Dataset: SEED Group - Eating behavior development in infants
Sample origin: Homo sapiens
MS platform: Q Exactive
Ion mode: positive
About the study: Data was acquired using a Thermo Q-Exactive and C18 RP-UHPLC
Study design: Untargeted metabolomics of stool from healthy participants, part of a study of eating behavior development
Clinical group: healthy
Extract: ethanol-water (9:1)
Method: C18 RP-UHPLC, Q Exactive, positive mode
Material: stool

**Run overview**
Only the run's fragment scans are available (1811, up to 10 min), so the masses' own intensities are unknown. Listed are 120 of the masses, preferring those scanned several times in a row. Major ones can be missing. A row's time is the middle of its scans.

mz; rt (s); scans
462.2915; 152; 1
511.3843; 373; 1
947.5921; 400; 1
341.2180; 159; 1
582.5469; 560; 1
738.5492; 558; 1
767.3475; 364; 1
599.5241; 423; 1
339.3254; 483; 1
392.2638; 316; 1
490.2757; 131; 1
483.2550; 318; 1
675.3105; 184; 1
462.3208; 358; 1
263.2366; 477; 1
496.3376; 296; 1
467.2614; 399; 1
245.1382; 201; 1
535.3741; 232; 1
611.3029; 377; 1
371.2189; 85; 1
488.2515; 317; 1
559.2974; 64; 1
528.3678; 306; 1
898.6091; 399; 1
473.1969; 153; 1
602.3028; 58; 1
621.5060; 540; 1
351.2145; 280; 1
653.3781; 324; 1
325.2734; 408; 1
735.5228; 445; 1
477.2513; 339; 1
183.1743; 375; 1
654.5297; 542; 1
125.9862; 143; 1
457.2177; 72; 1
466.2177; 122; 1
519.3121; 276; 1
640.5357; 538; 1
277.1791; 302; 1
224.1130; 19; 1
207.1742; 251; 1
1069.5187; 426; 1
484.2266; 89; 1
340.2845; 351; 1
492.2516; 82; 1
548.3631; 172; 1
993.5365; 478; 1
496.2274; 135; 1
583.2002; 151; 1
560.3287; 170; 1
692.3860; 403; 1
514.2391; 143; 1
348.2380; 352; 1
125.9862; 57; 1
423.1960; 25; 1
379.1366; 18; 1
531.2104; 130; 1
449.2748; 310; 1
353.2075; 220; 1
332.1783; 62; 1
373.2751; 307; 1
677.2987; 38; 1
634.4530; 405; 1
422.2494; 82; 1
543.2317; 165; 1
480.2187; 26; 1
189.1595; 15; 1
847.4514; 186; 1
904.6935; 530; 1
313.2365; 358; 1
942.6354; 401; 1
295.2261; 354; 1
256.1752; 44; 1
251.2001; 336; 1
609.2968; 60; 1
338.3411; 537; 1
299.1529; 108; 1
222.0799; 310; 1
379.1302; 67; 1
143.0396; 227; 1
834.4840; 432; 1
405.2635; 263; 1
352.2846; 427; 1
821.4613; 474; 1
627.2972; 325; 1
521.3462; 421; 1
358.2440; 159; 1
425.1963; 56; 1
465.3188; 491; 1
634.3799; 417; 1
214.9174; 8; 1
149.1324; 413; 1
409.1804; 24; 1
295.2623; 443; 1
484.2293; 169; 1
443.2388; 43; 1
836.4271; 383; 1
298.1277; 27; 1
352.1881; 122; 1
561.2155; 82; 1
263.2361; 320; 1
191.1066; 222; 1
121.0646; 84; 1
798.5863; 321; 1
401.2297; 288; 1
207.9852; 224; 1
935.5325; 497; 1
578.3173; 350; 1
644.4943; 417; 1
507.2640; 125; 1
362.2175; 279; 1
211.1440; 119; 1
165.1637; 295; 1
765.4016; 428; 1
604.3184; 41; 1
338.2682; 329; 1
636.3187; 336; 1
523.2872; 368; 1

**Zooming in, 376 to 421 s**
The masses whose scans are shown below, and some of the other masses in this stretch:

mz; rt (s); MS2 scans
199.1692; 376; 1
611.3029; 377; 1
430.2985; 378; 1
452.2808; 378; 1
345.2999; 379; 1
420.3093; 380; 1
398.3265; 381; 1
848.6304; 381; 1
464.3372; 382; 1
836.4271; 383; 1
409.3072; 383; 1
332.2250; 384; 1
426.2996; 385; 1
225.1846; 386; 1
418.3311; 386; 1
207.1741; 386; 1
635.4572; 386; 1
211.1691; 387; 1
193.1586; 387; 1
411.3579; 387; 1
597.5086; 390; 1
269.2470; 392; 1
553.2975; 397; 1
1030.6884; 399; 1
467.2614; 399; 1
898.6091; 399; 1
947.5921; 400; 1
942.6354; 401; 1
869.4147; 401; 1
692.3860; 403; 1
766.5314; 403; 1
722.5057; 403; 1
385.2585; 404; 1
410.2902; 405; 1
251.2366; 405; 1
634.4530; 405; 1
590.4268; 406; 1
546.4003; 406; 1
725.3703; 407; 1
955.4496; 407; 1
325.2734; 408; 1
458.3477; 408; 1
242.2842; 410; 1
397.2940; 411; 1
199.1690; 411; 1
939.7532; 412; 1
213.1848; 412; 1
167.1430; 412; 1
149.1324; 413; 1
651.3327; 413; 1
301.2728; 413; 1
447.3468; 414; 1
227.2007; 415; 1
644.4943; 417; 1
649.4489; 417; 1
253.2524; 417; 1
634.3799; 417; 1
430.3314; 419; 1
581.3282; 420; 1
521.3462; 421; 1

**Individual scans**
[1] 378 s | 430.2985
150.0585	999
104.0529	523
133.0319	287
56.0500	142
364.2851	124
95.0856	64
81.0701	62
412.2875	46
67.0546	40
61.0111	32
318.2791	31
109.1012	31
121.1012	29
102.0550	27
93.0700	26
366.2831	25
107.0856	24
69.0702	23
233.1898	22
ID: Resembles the [M+H]+ spectrum of 3-hydroxyhexadecanoyl methionine (CCCCCCCCCCCCCC(O)CC(=O)NC(CCSC)C(=O)O, m/z 404.2829); the precursor differs by +C2H2. Formula C23H43NO4S, [M+H]+. Reads as C2H2 more (two carbons and a double bond). The link is tentative.
Annotated peaks: 56.0500: C3H6N+ | 61.0111: C2H5S+ | 67.0546: C5H7+ | 69.0702: C5H9+ | 81.0701: C6H9+ | 93.0700: C7H9+ | 95.0856: C7H11+ | 102.0550: C4H8NO2+ | 104.0529: C4H10NS+ | 107.0856: C8H11+ | 109.1012: C8H13+ | 133.0319: C5H9O2S+ | 150.0585: C5H12NO2S+ | 318.2791: C21H36NO+ | 364.2851: C22H38NO3+ | 366.2831: C22H40NOS+ | 412.2875: C23H42NO3S+

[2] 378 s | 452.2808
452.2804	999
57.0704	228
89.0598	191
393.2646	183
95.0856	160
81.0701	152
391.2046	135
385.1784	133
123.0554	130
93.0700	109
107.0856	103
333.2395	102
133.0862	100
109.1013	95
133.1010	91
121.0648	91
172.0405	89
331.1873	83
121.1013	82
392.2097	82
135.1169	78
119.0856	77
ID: Elutes with scan 1, and together they fit one molecule, C23H43NO4S, as [M+H]+ there and [M+Na]+ here. So this ion is probably C23H43NNaO4S+.
Annotated peaks: 57.0704: C4H9+ | 81.0701: C6H9+ | 93.0700: C7H9+ | 95.0856: C7H11+ | 107.0856: C8H11+ | 109.1013: C8H13+ | 119.0856: C9H11+ | 121.0648: C8H9O+ | 133.1010: C10H13+ | 135.1169: C10H15+ | 172.0405: C5H11NNaO2S+ | 333.2395: C19H34NaO3+ | 452.2804: precursor

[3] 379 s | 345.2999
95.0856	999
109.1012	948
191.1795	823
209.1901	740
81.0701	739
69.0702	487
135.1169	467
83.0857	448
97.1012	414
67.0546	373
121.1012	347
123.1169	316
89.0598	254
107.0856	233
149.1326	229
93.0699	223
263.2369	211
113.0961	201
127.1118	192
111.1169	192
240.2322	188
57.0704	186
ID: Best ion formula, uncertain: C20H41O4+. (p = 0.60).
Annotated peaks: 57.0704: C4H9+ | 67.0546: C5H7+ | 69.0702: C5H9+ | 81.0701: C6H9+ | 83.0857: C6H11+ | 93.0699: C7H9+ | 95.0856: C7H11+ | 97.1012: C7H13+ | 107.0856: C8H11+ | 109.1012: C8H13+ | 111.1169: C8H15+ | 113.0961: C7H13O+ | 123.1169: C9H15+ | 127.1118: C8H15O+ | 135.1169: C10H15+ | 149.1326: C11H17+ | 263.2369: C18H31O+
Structure candidates for C20H40O4 [M+H]+, most likely first: Solutol HS 15, CCCCCCC(O)CCCCCCCCCCC(=O)OCCO: 7% | ethyl 10,18-dihydroxyoctadecanoate, CCOC(=O)CCCCCCCCC(O)CCCCCCCCO: 5% | other: 88%

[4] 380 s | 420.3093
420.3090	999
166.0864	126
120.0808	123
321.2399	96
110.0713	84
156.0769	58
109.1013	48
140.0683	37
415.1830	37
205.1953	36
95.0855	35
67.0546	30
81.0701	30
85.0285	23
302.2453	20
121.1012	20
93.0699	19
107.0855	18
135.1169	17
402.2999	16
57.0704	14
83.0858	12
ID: Likely formula C23H43NO4 ([M+Na]+, ion C23H43NNaO4+). (p = 0.85). Likely class: Carboxylic acids and derivatives. This ion alone may not settle the call.
Annotated peaks: 57.0704: C4H9+ | 67.0546: C5H7+ | 81.0701: C6H9+ | 83.0858: C6H11+ | 85.0285: C4H5O2+ | 93.0699: C7H9+ | 95.0855: C7H11+ | 107.0855: C8H11+ | 109.1013: C8H13+ | 120.0808: C8H10N+ | 135.1169: C10H15+ | 140.0683: C5H11NNaO2+ | 166.0864: C9H12NO2+ | 205.1953: C15H25+ | 302.2453: C18H33NNaO+ | 321.2399: C18H34NaO3+ | 420.3090: precursor

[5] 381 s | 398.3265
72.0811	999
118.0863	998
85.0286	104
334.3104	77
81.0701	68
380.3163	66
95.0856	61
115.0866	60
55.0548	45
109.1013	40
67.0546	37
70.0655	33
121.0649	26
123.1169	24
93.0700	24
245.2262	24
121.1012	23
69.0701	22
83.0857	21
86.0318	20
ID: Elutes with scan 4, and together they fit one molecule, C23H43NO4, as [M+Na]+ there and [M+H]+ here. That would make the ion C23H44NO4+.
Annotated peaks: 55.0548: C4H7+ | 67.0546: C5H7+ | 69.0701: C5H9+ | 70.0655: C4H8N+ | 72.0811: C4H10N+ | 81.0701: C6H9+ | 83.0857: C6H11+ | 93.0700: C7H9+ | 95.0856: C7H11+ | 109.1013: C8H13+ | 118.0863: C5H12NO2+ | 123.1169: C9H15+ | 334.3104: C22H40NO+ | 380.3163: C23H42NO3+

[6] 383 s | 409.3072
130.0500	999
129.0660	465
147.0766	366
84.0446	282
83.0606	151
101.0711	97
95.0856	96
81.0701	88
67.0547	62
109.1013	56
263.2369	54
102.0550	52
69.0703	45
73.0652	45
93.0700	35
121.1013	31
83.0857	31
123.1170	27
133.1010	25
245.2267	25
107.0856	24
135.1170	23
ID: FA 18:2 amide of glutamine, C23H40N2O4, [M+H]+ (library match). Compound class: N-acyl amide.
Annotated peaks: 67.0547: C5H7+ | 69.0703: C5H9+ | 81.0701: C6H9+ | 83.0606: C4H7N2+ | 83.0857: C6H11+ | 84.0446: C4H6NO+ | 93.0700: C7H9+ | 95.0856: C7H11+ | 101.0711: C4H9N2O+ | 102.0550: C4H8NO2+ | 107.0856: C8H11+ | 109.1013: C8H13+ | 123.1170: C9H15+ | 129.0660: C5H9N2O2+ | 130.0500: C5H8NO3+ | 133.1010: C10H13+ | 135.1170: C10H15+ | 147.0766: C5H11N2O3+ | 245.2267: C18H29+ | 263.2369: C18H31O+

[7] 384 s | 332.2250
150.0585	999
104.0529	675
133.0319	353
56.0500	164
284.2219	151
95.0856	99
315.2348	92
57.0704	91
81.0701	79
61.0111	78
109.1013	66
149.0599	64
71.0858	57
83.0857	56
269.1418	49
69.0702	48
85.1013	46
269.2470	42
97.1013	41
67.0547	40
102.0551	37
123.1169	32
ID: Level 2: Met-C12:0 | C17H33NO3S | [M+H]+ | CCCCCCCCCCCC(=O)NC(CCSC)C(=O)O The spectrum does not place double bonds or branches.
Annotated peaks: 56.0500: C3H6N+ | 57.0704: C4H9+ | 61.0111: C2H5S+ | 67.0547: C5H7+ | 71.0858: C5H11+ | 81.0701: C6H9+ | 83.0857: C6H11+ | 85.1013: C6H13+ | 95.0856: C7H11+ | 97.1013: C7H13+ | 102.0551: C4H8NO2+ | 104.0529: C4H10NS+ | 109.1013: C8H13+ | 123.1169: C9H15+ | 133.0319: C5H9O2S+ | 150.0585: C5H12NO2S+ | 284.2219: C16H30NO3+

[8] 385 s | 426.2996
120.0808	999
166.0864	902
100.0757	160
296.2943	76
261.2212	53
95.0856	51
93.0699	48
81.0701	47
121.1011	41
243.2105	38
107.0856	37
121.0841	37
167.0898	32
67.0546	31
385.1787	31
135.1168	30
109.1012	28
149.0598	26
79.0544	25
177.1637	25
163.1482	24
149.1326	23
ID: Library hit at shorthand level: FA 18:3 amide of phenylalanine | C27H39NO3 | [M+H]+. (N-acyl amide).
Annotated peaks: 67.0546: C5H7+ | 79.0544: C6H7+ | 81.0701: C6H9+ | 93.0699: C7H9+ | 95.0856: C7H11+ | 107.0856: C8H11+ | 109.1012: C8H13+ | 120.0808: C8H10N+ | 135.1168: C10H15+ | 149.0598: C9H9O2+ | 149.1326: C11H17+ | 163.1482: C12H19+ | 166.0864: C9H12NO2+ | 177.1637: C13H21+ | 243.2105: C18H27+ | 261.2212: C18H29O+

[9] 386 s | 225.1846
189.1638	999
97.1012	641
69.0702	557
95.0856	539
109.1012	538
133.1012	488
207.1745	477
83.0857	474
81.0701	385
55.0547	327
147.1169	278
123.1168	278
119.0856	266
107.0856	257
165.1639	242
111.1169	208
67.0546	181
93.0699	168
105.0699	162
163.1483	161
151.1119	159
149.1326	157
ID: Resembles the [M+H-H2O]+ spectrum of 12-Hydroxy lauric acid (O=C(O)CCCCCCCCCCCO, m/z 199.1693); the precursor differs by +C2H2. That gives C14H25O2+. Probably C2H2 more (two carbons and a double bond); the site is not known. Treat the relationship as a lead only.
Annotated peaks: 55.0547: C4H7+ | 67.0546: C5H7+ | 69.0702: C5H9+ | 81.0701: C6H9+ | 83.0857: C6H11+ | 93.0699: C7H9+ | 95.0856: C7H11+ | 97.1012: C7H13+ | 105.0699: C8H9+ | 107.0856: C8H11+ | 109.1012: C8H13+ | 111.1169: C8H15+ | 119.0856: C9H11+ | 123.1168: C9H15+ | 147.1169: C11H15+ | 149.1326: C11H17+ | 151.1119: C10H15O+ | 163.1483: C12H19+ | 165.1639: C12H21+ | 189.1638: C14H21+ | 207.1745: C14H23O+

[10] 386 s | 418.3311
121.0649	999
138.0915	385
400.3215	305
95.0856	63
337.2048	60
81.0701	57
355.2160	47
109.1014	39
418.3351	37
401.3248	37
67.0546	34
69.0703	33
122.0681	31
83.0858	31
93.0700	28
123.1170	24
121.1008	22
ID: Likely formula C26H43NO3 ([M+H]+, ion C26H44NO3+). (p = 0.93). Likely class: Phenols.
Annotated peaks: 81.0701: C6H9+ | 95.0856: C7H11+ | 121.0649: C8H9O+ | 138.0915: C8H12NO+ | 400.3215: C26H42NO2+ | 418.3351: precursor

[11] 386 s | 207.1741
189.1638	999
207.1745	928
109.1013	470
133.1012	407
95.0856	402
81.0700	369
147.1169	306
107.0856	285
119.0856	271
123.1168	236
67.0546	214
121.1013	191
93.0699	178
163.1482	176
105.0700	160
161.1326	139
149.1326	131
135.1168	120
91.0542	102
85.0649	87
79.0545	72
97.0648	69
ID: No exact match. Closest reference: b-Caryophyllene oxide, C=C1CCC2OC2(C)CCC2C1CC2(C)C ([M+H]+ 221.1900), shifted by -14.0157 (-CH2). That gives C14H22O ([M+H]+). Suggests one CH2 fewer (demethylated form or lower homolog).
Annotated peaks: 67.0546: C5H7+ | 79.0545: C6H7+ | 81.0700: C6H9+ | 85.0649: C5H9O+ | 91.0542: C7H7+ | 93.0699: C7H9+ | 95.0856: C7H11+ | 97.0648: C6H9O+ | 105.0700: C8H9+ | 107.0856: C8H11+ | 109.1013: C8H13+ | 119.0856: C9H11+ | 123.1168: C9H15+ | 133.1012: C10H13+ | 135.1168: C10H15+ | 147.1169: C11H15+ | 149.1326: C11H17+ | 161.1326: C12H17+ | 163.1482: C12H19+ | 189.1638: C14H21+ | 207.1745: precursor

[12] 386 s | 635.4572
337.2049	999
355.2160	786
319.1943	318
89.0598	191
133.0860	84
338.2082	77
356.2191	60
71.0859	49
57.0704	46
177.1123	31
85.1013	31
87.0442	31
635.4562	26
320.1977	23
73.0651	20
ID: By mass alone: 133.0860 C6H13O3+, 89.0598 C4H9O2+. Commonly read as 89.0598 (polyethylene glycol unit), though other structures fit.

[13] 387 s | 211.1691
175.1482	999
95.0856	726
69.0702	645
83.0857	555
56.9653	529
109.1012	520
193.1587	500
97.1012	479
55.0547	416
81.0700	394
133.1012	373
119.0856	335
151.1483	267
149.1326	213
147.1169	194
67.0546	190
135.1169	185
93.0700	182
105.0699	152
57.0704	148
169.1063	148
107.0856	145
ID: Probably FA 13:1;O, C13H24O3, as [M+H-H2O]+. (p = 0.73).
Annotated peaks: 55.0547: C4H7+ | 57.0704: C4H9+ | 67.0546: C5H7+ | 69.0702: C5H9+ | 81.0700: C6H9+ | 83.0857: C6H11+ | 93.0700: C7H9+ | 95.0856: C7H11+ | 97.1012: C7H13+ | 105.0699: C8H9+ | 107.0856: C8H11+ | 109.1012: C8H13+ | 133.1012: C10H13+ | 135.1169: C10H15+ | 147.1169: C11H15+ | 149.1326: C11H17+ | 151.1483: C11H19+ | 175.1482: C13H19+ | 193.1587: C13H21O+

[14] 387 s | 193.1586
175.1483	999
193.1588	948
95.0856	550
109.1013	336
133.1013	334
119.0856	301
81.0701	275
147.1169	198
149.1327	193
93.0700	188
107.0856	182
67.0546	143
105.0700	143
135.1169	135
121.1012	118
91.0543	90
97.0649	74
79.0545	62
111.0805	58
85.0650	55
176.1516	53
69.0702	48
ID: Comes out with scan 13, and the two masses fit one molecule, C13H24O3, as [M+H-H2O]+ there and [M+H-2H2O]+ here. The ion is then C13H21O+.
Annotated peaks: 67.0546: C5H7+ | 69.0702: C5H9+ | 79.0545: C6H7+ | 81.0701: C6H9+ | 85.0650: C5H9O+ | 91.0543: C7H7+ | 93.0700: C7H9+ | 95.0856: C7H11+ | 97.0649: C6H9O+ | 105.0700: C8H9+ | 107.0856: C8H11+ | 109.1013: C8H13+ | 111.0805: C7H11O+ | 119.0856: C9H11+ | 133.1013: C10H13+ | 135.1169: C10H15+ | 147.1169: C11H15+ | 149.1327: C11H17+ | 175.1483: C13H19+ | 193.1588: precursor

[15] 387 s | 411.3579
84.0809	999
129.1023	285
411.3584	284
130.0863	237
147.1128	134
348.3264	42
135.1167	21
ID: Likely formula C24H46N2O3 ([M+H]+, ion C24H47N2O3+). (p = 1.00). Likely class: Carboxylic acids and derivatives.
Annotated peaks: 84.0809: C5H10N+ | 129.1023: C6H13N2O+ | 130.0863: C6H12NO2+ | 147.1128: C6H15N2O2+ | 348.3264: C23H42NO+ | 411.3584: precursor

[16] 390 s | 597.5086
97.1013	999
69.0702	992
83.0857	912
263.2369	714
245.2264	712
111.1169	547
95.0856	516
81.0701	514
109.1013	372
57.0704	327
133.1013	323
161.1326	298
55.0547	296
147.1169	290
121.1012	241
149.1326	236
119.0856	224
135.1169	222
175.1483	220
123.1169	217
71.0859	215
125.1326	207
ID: Ion formula C36H69O6+; adduct and structure open. (p = 0.92). Likely class: Fatty Acyls.
Annotated peaks: 55.0547: C4H7+ | 57.0704: C4H9+ | 69.0702: C5H9+ | 71.0859: C5H11+ | 81.0701: C6H9+ | 83.0857: C6H11+ | 95.0856: C7H11+ | 97.1013: C7H13+ | 109.1013: C8H13+ | 111.1169: C8H15+ | 119.0856: C9H11+ | 123.1169: C9H15+ | 125.1326: C9H17+ | 133.1013: C10H13+ | 135.1169: C10H15+ | 147.1169: C11H15+ | 149.1326: C11H17+ | 161.1326: C12H17+ | 175.1483: C13H19+ | 245.2264: C18H29+ | 263.2369: C18H31O+

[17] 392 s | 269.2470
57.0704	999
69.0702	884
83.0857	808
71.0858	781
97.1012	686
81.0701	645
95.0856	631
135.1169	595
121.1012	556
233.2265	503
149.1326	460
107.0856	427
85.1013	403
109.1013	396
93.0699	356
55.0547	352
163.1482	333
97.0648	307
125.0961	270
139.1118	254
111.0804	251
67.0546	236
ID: Ion formula C17H33O2+; adduct and structure open. (p = 1.00). Likely class: Fatty Acyls.
Annotated peaks: 55.0547: C4H7+ | 57.0704: C4H9+ | 67.0546: C5H7+ | 69.0702: C5H9+ | 71.0858: C5H11+ | 81.0701: C6H9+ | 83.0857: C6H11+ | 85.1013: C6H13+ | 93.0699: C7H9+ | 95.0856: C7H11+ | 97.0648: C6H9O+ | 97.1012: C7H13+ | 107.0856: C8H11+ | 109.1013: C8H13+ | 111.0804: C7H11O+ | 125.0961: C8H13O+ | 135.1169: C10H15+ | 139.1118: C9H15O+ | 233.2265: C17H29+
Structure candidates for C17H34O3 [M+H-H2O]+, most likely first: methyl 7-hydroxyhexadecanoate, CCCCCCCCCC(O)CCCCCC(=O)OC: 7% | methyl 10-hydroxyhexadecanoate, CCCCCCC(O)CCCCCCCCC(=O)OC: 7% | methyl 8-hydroxyhexadecanoate, CCCCCCCCC(O)CCCCCCC(=O)OC: 6% | methyl 6-hydroxyhexadecanoate, CCCCCCCCCCC(O)CCCCC(=O)OC: 5% | methyl 9-hydroxyhexadecanoate, CCCCCCCC(O)CCCCCCCC(=O)OC: 3% | other: 72%

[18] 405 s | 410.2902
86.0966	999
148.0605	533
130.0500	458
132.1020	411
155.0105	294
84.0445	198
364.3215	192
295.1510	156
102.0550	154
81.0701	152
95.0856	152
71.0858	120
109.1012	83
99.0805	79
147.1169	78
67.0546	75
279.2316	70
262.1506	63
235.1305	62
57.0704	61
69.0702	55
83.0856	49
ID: Likely formula C23H39NO5 ([M+H]+, ion C23H40NO5+). (p = 0.96). Likely class: Carboxylic acids and derivatives.
Annotated peaks: 57.0704: C4H9+ | 67.0546: C5H7+ | 69.0702: C5H9+ | 71.0858: C5H11+ | 81.0701: C6H9+ | 83.0856: C6H11+ | 84.0445: C4H6NO+ | 86.0966: C5H12N+ | 95.0856: C7H11+ | 99.0805: C6H11O+ | 102.0550: C4H8NO2+ | 109.1012: C8H13+ | 130.0500: C5H8NO3+ | 132.1020: C6H14NO2+ | 147.1169: C11H15+ | 148.0605: C5H10NO4+ | 279.2316: C18H31O2+

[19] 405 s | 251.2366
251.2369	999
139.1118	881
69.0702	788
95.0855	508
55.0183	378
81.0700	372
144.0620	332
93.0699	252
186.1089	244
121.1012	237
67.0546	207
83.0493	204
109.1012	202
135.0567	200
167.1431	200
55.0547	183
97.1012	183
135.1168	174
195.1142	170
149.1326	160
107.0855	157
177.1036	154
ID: Ion formula C17H31O+; adduct and structure open. (p = 0.99).
Annotated peaks: 55.0183: C3H3O+ | 55.0547: C4H7+ | 67.0546: C5H7+ | 69.0702: C5H9+ | 81.0700: C6H9+ | 83.0493: C5H7O+ | 93.0699: C7H9+ | 95.0855: C7H11+ | 97.1012: C7H13+ | 107.0855: C8H11+ | 109.1012: C8H13+ | 135.1168: C10H15+ | 139.1118: C9H15O+ | 149.1326: C11H17+ | 167.1431: C11H19O+ | 251.2369: precursor

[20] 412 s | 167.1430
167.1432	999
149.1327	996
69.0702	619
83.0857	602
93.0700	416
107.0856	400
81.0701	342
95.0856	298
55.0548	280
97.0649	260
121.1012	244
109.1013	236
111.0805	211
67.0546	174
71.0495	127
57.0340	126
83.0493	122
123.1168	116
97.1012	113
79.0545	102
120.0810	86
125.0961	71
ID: Ion formula C11H19O+; adduct and structure open. (p = 1.00).
Annotated peaks: 55.0548: C4H7+ | 57.0340: C3H5O+ | 67.0546: C5H7+ | 69.0702: C5H9+ | 71.0495: C4H7O+ | 79.0545: C6H7+ | 81.0701: C6H9+ | 83.0493: C5H7O+ | 83.0857: C6H11+ | 93.0700: C7H9+ | 95.0856: C7H11+ | 97.0649: C6H9O+ | 97.1012: C7H13+ | 107.0856: C8H11+ | 109.1013: C8H13+ | 111.0805: C7H11O+ | 123.1168: C9H15+ | 125.0961: C8H13O+ | 149.1327: C11H17+ | 167.1432: precursor

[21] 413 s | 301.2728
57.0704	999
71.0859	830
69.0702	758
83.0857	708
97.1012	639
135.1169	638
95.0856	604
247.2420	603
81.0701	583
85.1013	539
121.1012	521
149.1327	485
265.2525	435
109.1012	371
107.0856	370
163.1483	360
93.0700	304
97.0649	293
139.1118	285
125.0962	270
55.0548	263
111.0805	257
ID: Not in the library, but it fragments like 16-hydroxypalmitic acid (O=C(O)CCCCCCCCCCCCCCCO) offset by +28.0313 = +C2H4. That gives C18H36O3 ([M+H]+). Reads as C2H4 more (chain two carbons longer, or two methyls).
Annotated peaks: 55.0548: C4H7+ | 57.0704: C4H9+ | 69.0702: C5H9+ | 71.0859: C5H11+ | 81.0701: C6H9+ | 83.0857: C6H11+ | 85.1013: C6H13+ | 93.0700: C7H9+ | 95.0856: C7H11+ | 97.0649: C6H9O+ | 97.1012: C7H13+ | 107.0856: C8H11+ | 109.1012: C8H13+ | 111.0805: C7H11O+ | 125.0962: C8H13O+ | 135.1169: C10H15+ | 139.1118: C9H15O+ | 149.1327: C11H17+ | 163.1483: C12H19+ | 247.2420: C18H31+ | 265.2525: C18H33O+

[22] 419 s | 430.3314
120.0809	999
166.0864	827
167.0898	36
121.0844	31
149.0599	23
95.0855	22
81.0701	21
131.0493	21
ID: A weak lead: FA 18:1 amide of phenylalanine, C27H43NO3, [M+H]+. (p = 0.53).
Annotated peaks: 120.0809: C8H10N+ | 166.0864: C9H12NO2+

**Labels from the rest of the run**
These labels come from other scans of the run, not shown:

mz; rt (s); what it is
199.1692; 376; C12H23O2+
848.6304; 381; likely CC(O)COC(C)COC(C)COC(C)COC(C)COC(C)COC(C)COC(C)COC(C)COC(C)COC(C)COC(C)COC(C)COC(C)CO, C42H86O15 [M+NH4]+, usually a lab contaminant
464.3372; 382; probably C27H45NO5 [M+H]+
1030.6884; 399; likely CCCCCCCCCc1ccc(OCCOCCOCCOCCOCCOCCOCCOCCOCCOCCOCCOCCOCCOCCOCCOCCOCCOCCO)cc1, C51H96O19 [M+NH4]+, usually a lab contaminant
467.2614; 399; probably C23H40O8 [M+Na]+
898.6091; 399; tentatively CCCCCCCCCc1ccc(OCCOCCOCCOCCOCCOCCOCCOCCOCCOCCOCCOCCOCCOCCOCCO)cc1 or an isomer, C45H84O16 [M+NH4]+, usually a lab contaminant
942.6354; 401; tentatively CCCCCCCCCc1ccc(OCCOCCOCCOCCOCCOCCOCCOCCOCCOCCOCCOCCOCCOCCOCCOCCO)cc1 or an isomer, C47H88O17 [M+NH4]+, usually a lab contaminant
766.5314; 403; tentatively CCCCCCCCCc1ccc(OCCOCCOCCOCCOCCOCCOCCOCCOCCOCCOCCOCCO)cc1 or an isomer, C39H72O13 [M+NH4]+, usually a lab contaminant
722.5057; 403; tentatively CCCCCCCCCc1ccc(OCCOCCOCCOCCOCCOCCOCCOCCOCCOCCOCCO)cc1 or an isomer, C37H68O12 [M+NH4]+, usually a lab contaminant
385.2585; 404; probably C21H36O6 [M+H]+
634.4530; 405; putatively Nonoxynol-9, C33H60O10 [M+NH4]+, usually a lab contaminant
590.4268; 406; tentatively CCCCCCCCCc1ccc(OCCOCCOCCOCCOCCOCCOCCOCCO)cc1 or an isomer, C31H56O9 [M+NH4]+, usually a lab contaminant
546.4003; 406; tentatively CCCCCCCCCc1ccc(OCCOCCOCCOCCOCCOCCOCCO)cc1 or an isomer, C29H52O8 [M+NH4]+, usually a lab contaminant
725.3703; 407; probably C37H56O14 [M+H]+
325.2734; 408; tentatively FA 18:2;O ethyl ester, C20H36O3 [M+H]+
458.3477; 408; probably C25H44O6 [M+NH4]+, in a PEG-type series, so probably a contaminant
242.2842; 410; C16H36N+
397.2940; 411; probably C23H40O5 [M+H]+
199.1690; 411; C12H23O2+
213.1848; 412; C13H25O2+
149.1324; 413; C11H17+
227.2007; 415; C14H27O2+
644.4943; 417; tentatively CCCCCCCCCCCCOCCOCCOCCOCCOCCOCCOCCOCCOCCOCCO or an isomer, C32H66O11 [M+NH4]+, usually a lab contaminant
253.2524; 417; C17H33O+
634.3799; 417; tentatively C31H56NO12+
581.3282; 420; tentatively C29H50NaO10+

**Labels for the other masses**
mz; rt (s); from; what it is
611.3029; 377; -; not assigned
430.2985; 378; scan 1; probably C23H43NO4S [M+H]+
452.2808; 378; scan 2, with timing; probably [M+Na]+ of the molecule that gives 430.2985 (C23H43NO4S)
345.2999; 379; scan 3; tentatively C20H41O4+
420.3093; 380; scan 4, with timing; probably [M+Na]+ of the molecule that gives 398.3265 (C23H43NO4)
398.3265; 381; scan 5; probably C23H43NO4 [M+H]+
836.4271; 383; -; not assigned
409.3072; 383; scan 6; putatively FA 18:2 amide of glutamine, C23H40N2O4 [M+H]+
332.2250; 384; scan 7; putatively Met-C12:0 or an isomer, C17H33NO3S [M+H]+
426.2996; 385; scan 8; putatively FA 18:3 amide of phenylalanine, C27H39NO3 [M+H]+
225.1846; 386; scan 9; C14H25O2+
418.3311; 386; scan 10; probably C26H43NO3 [M+H]+
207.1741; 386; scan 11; probably C14H22O [M+H]+
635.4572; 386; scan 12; not assigned
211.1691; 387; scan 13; likely FA 13:1;O, C13H24O3 [M+H-H2O]+
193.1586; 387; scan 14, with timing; probably [M+H-2H2O]+ of the molecule that gives 211.1691 (likely FA 13:1;O)
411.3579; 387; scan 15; probably C24H46N2O3 [M+H]+
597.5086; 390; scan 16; C36H69O6+
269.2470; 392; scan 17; C17H33O2+
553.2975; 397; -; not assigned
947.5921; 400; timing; probably [M+Na]+ of the molecule that gives 942.6354 (C47H88O17), usually a lab contaminant
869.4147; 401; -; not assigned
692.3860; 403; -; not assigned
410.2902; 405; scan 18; probably C23H39NO5 [M+H]+
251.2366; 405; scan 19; C17H31O+
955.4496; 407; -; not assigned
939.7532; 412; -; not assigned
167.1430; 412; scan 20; C11H19O+
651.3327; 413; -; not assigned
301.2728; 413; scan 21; probably C18H36O3 [M+H]+
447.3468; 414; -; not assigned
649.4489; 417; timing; probably [M+Na]+ of the molecule that gives 644.4943 (tentatively CCCCCCCCCCCCOCCOCCOCCOCCOCCOCCOCCOCCOCCOCCO or an isomer), usually a lab contaminant
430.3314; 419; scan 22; tentatively FA 18:1 amide of phenylalanine, C27H43NO3 [M+H]+
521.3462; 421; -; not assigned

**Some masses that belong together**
- At 378 s, 2 masses probably come from one molecule, C23H43NO4S: 430.2985 [M+H]+ and 452.2808 [M+Na]+.
- At 381 s, 2 masses probably come from one molecule, C23H43NO4: 398.3265 [M+H]+ and 420.3093 [M+Na]+.
- At 387 s, 2 masses probably come from one molecule, likely FA 13:1;O (C13H24O3): 211.1691 [M+H-H2O]+ and 193.1586 [M+H-2H2O]+.
- At 401 s, 2 masses probably come from one molecule, tentatively CCCCCCCCCc1ccc(OCCOCCOCCOCCOCCOCCOCCOCCOCCOCCOCCOCCOCCOCCOCCOCCO)cc1 or an isomer (C47H88O17), usually a lab contaminant: 942.6354 [M+NH4]+ and 947.5921 [M+Na]+.
- At 417 s, 2 masses probably come from one molecule, tentatively CCCCCCCCCCCCOCCOCCOCCOCCOCCOCCOCCOCCOCCOCCO or an isomer (C32H66O11), usually a lab contaminant: 644.4943 [M+NH4]+ and 649.4489 [M+Na]+.